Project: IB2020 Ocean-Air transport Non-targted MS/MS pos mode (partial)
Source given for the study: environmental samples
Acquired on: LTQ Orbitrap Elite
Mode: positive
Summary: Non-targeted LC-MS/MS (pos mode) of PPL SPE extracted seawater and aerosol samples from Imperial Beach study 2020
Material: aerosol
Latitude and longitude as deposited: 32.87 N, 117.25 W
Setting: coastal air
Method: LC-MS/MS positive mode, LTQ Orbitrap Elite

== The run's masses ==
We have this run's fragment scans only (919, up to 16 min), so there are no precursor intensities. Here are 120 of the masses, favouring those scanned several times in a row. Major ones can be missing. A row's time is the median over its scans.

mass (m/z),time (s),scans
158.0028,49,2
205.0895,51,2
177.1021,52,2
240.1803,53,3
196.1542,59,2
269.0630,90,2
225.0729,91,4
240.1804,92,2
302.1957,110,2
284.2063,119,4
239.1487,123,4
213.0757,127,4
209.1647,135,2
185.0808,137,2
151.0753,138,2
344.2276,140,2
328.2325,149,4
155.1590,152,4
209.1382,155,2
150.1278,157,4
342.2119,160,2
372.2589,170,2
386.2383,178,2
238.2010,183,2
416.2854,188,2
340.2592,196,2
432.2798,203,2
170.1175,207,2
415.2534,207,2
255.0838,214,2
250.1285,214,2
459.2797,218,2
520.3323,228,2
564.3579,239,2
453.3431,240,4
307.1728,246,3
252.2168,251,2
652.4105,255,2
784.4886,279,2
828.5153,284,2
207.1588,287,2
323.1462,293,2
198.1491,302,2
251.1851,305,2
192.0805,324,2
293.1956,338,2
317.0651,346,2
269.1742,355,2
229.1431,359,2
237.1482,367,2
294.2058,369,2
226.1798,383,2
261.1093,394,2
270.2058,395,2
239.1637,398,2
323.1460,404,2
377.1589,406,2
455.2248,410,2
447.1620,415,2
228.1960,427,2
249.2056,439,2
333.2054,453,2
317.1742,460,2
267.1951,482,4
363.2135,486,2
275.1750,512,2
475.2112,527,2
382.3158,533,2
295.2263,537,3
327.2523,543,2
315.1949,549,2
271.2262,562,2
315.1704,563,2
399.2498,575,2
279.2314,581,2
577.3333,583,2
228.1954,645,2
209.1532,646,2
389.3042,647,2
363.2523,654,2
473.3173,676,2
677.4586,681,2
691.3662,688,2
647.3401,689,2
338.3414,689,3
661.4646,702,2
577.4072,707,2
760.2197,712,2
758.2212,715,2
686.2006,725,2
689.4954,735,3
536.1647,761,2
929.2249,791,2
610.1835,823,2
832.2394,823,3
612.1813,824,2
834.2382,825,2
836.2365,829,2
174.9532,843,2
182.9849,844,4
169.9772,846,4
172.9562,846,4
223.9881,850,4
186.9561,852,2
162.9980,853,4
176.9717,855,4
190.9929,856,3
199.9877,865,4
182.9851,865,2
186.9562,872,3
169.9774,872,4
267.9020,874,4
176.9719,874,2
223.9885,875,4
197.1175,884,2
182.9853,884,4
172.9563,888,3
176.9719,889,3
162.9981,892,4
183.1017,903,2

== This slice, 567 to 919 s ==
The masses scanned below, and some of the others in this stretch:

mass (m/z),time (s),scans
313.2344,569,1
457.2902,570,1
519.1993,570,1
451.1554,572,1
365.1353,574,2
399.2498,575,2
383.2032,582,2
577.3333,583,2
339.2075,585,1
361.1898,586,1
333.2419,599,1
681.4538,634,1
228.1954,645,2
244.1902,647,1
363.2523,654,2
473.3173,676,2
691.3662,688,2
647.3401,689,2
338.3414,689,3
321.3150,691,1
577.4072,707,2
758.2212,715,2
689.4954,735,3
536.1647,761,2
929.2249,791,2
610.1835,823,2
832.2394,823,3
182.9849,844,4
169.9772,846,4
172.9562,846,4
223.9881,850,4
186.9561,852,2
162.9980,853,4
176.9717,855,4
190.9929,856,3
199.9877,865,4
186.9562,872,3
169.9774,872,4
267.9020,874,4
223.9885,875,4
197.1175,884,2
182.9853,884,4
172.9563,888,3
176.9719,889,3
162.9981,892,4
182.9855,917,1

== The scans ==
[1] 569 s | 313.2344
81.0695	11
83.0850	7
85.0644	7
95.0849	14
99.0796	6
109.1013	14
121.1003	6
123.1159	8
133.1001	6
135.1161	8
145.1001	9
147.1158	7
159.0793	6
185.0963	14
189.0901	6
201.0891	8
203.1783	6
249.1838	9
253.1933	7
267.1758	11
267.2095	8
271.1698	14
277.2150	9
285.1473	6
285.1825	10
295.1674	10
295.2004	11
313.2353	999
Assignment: Ion formula C16H34NaO4+; adduct and structure open. This ion alone may not settle the call.

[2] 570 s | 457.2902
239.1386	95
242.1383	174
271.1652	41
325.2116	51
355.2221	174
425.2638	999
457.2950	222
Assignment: Best ion formula, uncertain: C23H41N2O7+.
Peak formulas, by exact mass: 457.2950 precursor | 425.2638 C22H37N2O6+ loss of CH4O | 355.2221 C18H31N2O5+ | 325.2116 C17H29N2O4+ | 271.1652 C13H23N2O4+ | 242.1383 C12H20NO4+ | 239.1386 C12H19N2O3+

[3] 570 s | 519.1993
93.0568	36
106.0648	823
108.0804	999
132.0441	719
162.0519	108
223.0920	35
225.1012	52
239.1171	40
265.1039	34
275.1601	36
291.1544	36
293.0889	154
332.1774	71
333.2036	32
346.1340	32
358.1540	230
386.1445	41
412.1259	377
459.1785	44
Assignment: Ion C29H26F3N4O2+, likely [M+H]+ of C29H25F3N4O2; structure open. Likely class: Benzene and substituted derivatives.
Peak formulas, by exact mass: 459.1785 C27H22F3N4+ loss of C2H4O2 | 386.1445 C24H18F2N3+ | 358.1540 C22H20N3O2+ | 225.1012 C14H13N2O+ | 162.0519 C7H7F3N+ | 132.0441 C8H6NO+ | 108.0804 C7H10N+ | 106.0648 C7H8N+

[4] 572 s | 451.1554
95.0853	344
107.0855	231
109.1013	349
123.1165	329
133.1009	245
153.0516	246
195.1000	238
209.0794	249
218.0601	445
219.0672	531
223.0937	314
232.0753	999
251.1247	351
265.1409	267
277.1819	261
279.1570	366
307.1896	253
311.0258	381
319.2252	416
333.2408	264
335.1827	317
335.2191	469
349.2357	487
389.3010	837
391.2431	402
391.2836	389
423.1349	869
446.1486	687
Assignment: By mass alone: 133.1009 C10H13+, 123.1165 C9H15+, 109.1013 C8H13+, 107.0855 C8H11+, 95.0853 C7H11+.

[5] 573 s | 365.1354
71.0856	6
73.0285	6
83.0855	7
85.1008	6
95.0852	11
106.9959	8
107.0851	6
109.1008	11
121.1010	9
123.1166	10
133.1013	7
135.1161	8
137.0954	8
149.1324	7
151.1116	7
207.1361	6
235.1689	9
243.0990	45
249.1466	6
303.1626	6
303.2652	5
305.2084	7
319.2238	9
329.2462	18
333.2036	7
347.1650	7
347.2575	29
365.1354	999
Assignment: Best ion formula, uncertain: C20H22NaO5+.
Peak formulas, by exact mass: 365.1354 precursor | 243.0990 C13H16NaO3+ | 151.1116 C10H15O+ | 149.1324 C11H17+ | 137.0954 C9H13O+ | 135.1161 C10H15+ | 133.1013 C10H13+ | 123.1166 C9H15+ | 121.1010 C9H13+ | 109.1008 C8H13+ | 107.0851 C8H11+ | 95.0852 C7H11+ | 85.1008 C6H13+ | 83.0855 C6H11+ | 73.0285 C3H5O2+ | 71.0856 C5H11+

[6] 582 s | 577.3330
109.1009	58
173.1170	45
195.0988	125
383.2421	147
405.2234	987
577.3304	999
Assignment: Best ion formula, uncertain: C30H50NaO9+.
Peak formulas, by exact mass: 577.3304 precursor | 405.2234 C21H34NaO6+ | 383.2421 C21H35O6+ | 195.0988 C9H16NaO3+ | 173.1170 C9H17O3+ | 109.1009 C8H13+

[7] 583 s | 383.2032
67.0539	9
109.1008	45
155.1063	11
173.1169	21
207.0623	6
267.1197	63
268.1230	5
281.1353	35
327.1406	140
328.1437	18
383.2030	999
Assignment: Likely Tributyl citrate, CCCCOC(=O)CC(O)(CC(=O)OCCCC)C(=O)OCCCC (C18H32O7, [M+Na]+). Likely class: Carboxylic acids and derivatives.
Ranked candidates for C18H32O7 [M+Na]+: 0.86 Tributyl citrate, CCCCOC(=O)CC(O)(CC(=O)OCCCC)C(=O)OCCCC | 0.06 tris(2-methylpropyl) 2-hydroxypropane-1,2,3-tricarboxylate, CC(C)COC(=O)CC(O)(CC(=O)OCC(C)C)C(=O)OCC(C)C | 0.08 something else
Peak formulas, by exact mass: 383.2030 precursor | 327.1406 C14H24NaO7+ loss of C4H8 | 281.1353 C13H22NaO5+ | 267.1197 C12H20NaO5+ | 207.0623 C9H12NaO4+ | 173.1169 C9H17O3+ | 155.1063 C9H15O2+ | 109.1008 C8H13+ | 67.0539 C5H7+

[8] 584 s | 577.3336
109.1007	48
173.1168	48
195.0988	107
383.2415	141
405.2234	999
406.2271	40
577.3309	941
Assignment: Best ion formula, uncertain: C30H50NaO9+.
Peak formulas, by exact mass: 577.3309 precursor | 405.2234 C21H34NaO6+ | 383.2415 C21H35O6+ | 195.0988 C9H16NaO3+ | 173.1168 C9H17O3+ | 109.1007 C8H13+

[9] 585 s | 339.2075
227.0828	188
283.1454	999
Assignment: Losses from the precursor: C4H8 to 283.1454. Candidate ion formulas, none certain: C19H32O3P+, score 0.18.

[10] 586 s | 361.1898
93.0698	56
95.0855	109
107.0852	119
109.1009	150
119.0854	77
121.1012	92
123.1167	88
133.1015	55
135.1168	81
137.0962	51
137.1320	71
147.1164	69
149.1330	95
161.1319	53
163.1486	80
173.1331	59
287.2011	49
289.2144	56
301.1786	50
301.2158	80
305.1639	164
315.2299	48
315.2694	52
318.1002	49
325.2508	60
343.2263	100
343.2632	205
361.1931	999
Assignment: By mass alone: 161.1319 C12H17+, 147.1164 C11H15+, 137.1320 C10H17+, 137.0962 C9H13O+, 135.1168 C10H15+, 123.1167 C9H15+, 121.1012 C9H13+, 119.0854 C9H11+, 109.1009 C8H13+, 107.0852 C8H11+, 95.0855 C7H11+, 93.0698 C7H9+.

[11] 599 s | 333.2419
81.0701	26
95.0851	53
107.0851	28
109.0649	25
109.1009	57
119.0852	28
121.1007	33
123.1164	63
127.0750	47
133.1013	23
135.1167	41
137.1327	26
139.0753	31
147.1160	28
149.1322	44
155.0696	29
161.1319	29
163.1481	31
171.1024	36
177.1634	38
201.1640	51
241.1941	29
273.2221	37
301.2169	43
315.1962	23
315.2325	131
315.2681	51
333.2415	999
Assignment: Ion formula C21H33O3+; adduct and structure open.
Peak formulas, by exact mass: 333.2415 precursor | 241.1941 C18H25+ loss of C3H8O3 | 201.1640 C15H21+ | 177.1634 C13H21+ | 163.1481 C12H19+ | 161.1319 C12H17+ | 155.0696 C8H11O3+ | 149.1322 C11H17+ | 147.1160 C11H15+ | 139.0753 C8H11O2+ | 137.1327 C10H17+ | 135.1167 C10H15+ | 133.1013 C10H13+ | 127.0750 C7H11O2+ | 123.1164 C9H15+ | 121.1007 C9H13+ | 119.0852 C9H11+ | 109.1009 C8H13+ | 109.0649 C7H9O+ | 107.0851 C8H11+ | 95.0851 C7H11+ | 81.0701 C6H9+

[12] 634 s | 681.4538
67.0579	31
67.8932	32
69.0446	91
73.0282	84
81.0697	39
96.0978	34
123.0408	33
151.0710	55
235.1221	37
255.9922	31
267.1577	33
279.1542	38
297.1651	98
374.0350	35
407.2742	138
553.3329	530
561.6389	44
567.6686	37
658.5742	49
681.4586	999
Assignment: By mass alone: 81.0697 C6H9+, 73.0282 C3H5O2+, 69.0446 C3H5N2+. Candidate ion formulas, none certain: C34H61N6O8+, score 0.20.

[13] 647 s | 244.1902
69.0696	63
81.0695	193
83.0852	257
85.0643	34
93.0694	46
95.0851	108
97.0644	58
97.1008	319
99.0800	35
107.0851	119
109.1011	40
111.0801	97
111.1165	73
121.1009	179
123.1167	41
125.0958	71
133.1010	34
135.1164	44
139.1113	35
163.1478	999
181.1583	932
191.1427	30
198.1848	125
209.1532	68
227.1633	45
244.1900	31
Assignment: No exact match. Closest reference: Brassylic acid, O=C(O)CCCCCCCCCCCC(=O)O ([M+H]+ 245.1747), shifted by -0.9840 (+HN -O). Ion C13H26NO3+, neutral C13H25NO3. Likely change: O replaced by NH (such as acid to amide). The link is tentative.
Peak formulas, by exact mass: 244.1900 precursor | 227.1633 C13H23O3+ loss of NH3 | 209.1532 C13H21O2+ loss of H2O + NH3 | 198.1848 C12H24NO+ loss of CH2O2 | 191.1427 C13H19O+ loss of 2 H2O + NH3 | 181.1583 C12H21O+ loss of CH5NO2 | 163.1478 C12H19+ | 139.1113 C9H15O+ | 135.1164 C10H15+ | 125.0958 C8H13O+ | 123.1167 C9H15+ | 121.1009 C9H13+ | 111.0801 C7H11O+ | 109.1011 C8H13+ | 107.0851 C8H11+ | 97.1008 C7H13+ | 97.0644 C6H9O+ | 95.0851 C7H11+ | 93.0694 C7H9+ | 85.0643 C5H9O+ | 83.0852 C6H11+ | 81.0695 C6H9+ | 69.0696 C5H9+

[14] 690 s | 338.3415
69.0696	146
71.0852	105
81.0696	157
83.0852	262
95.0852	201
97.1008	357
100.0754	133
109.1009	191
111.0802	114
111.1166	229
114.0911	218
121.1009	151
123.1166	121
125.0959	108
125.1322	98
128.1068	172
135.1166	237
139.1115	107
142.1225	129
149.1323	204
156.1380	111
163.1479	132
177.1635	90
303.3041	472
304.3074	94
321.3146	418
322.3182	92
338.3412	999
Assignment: [M+H]+ of FA 22:1 amide, C22H43NO; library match, given at the level the spectrum supports. The chain is known only by its carbons and double bonds. Compound class: fatty acid amide.
Peak formulas, by exact mass: 338.3412 precursor | 321.3146 C22H41O+ loss of NH3 | 303.3041 C22H39+ loss of H2O + NH3 | 177.1635 C13H21+ | 163.1479 C12H19+ | 156.1380 C9H18NO+ | 149.1323 C11H17+ | 142.1225 C8H16NO+ | 139.1115 C9H15O+ | 135.1166 C10H15+ | 128.1068 C7H14NO+ | 125.1322 C9H17+ | 125.0959 C8H13O+ | 123.1166 C9H15+ | 121.1009 C9H13+ | 114.0911 C6H12NO+ | 111.1166 C8H15+ | 111.0802 C7H11O+ | 109.1009 C8H13+ | 100.0754 C5H10NO+ | 97.1008 C7H13+ | 95.0852 C7H11+ | 83.0852 C6H11+ | 81.0696 C6H9+ | 71.0852 C5H11+ | 69.0696 C5H9+

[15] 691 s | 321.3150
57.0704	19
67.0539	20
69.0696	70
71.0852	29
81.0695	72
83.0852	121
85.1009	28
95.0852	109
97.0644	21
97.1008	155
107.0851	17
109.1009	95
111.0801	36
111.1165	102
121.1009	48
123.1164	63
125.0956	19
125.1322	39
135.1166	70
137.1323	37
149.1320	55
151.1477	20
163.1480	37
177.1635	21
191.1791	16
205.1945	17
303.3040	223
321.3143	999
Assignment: Elutes with scan 14, and the two masses fit one molecule, C22H43NO, as [M+H]+ there and [M+H-NH3]+ here. So this ion is probably C22H41O+.
Peak formulas, by exact mass: 321.3143 precursor | 303.3040 C22H39+ loss of H2O | 205.1945 C15H25+ | 191.1791 C14H23+ | 177.1635 C13H21+ | 163.1480 C12H19+ | 151.1477 C11H19+ | 149.1320 C11H17+ | 137.1323 C10H17+ | 135.1166 C10H15+ | 125.1322 C9H17+ | 125.0956 C8H13O+ | 123.1164 C9H15+ | 121.1009 C9H13+ | 111.1165 C8H15+ | 111.0801 C7H11O+ | 109.1009 C8H13+ | 107.0851 C8H11+ | 97.1008 C7H13+ | 97.0644 C6H9O+ | 95.0852 C7H11+ | 85.1009 C6H13+ | 83.0852 C6H11+ | 81.0695 C6H9+ | 71.0852 C5H11+ | 69.0696 C5H9+ | 67.0539 C5H7+ | 57.0704 C4H9+

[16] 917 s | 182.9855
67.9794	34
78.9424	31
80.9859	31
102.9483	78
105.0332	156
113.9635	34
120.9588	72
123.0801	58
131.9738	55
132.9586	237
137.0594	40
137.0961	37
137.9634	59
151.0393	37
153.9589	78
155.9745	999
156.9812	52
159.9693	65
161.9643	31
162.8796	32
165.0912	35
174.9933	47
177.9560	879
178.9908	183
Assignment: Likely inorganic or metal-containing ion.

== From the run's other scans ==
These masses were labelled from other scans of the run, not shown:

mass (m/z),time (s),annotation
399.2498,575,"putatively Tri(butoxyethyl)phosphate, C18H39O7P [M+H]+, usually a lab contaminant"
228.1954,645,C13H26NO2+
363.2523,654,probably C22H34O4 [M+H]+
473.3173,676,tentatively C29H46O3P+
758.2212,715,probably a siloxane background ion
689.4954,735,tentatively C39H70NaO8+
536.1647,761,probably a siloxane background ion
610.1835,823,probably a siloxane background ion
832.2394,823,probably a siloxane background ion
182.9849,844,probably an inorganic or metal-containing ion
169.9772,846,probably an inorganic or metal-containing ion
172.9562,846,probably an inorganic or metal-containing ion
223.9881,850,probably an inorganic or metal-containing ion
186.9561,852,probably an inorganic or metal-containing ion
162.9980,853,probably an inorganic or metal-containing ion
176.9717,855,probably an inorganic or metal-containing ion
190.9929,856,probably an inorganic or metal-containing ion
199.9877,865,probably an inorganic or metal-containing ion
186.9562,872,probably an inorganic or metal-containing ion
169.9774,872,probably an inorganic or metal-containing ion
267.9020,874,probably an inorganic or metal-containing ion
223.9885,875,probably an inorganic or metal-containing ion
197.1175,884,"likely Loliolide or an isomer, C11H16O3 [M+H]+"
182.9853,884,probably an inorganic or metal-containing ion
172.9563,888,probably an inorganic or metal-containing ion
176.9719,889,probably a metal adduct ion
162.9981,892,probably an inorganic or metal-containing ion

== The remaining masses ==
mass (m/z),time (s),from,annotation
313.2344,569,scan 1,probably C16H34NaO4+
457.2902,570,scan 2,tentatively C23H41N2O7+
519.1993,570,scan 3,probably C29H25F3N4O2 [M+H]+
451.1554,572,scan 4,unassigned
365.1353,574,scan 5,tentatively C20H22NaO5+
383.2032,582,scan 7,"likely Tributyl citrate, C18H32O7 [M+Na]+, usually a lab contaminant"
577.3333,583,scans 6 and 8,tentatively C30H50NaO9+
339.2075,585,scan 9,unassigned
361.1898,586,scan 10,unassigned
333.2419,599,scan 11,C21H33O3+
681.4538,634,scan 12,unassigned
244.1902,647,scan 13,probably C13H25NO3 [M+H]+
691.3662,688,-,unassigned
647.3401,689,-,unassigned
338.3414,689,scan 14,"putatively FA 22:1 amide, C22H43NO [M+H]+, usually a lab contaminant"
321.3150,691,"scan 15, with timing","probably [M+H-NH3]+ of the molecule that gives 338.3414 (putatively FA 22:1 amide), usually a lab contaminant"
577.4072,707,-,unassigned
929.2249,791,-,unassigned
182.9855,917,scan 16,probably an inorganic or metal-containing ion

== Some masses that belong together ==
- At 689 s, 2 masses probably come from one molecule, putatively FA 22:1 amide (C22H43NO), usually a lab contaminant: 338.3414 [M+H]+ and 321.3150 [M+H-NH3]+.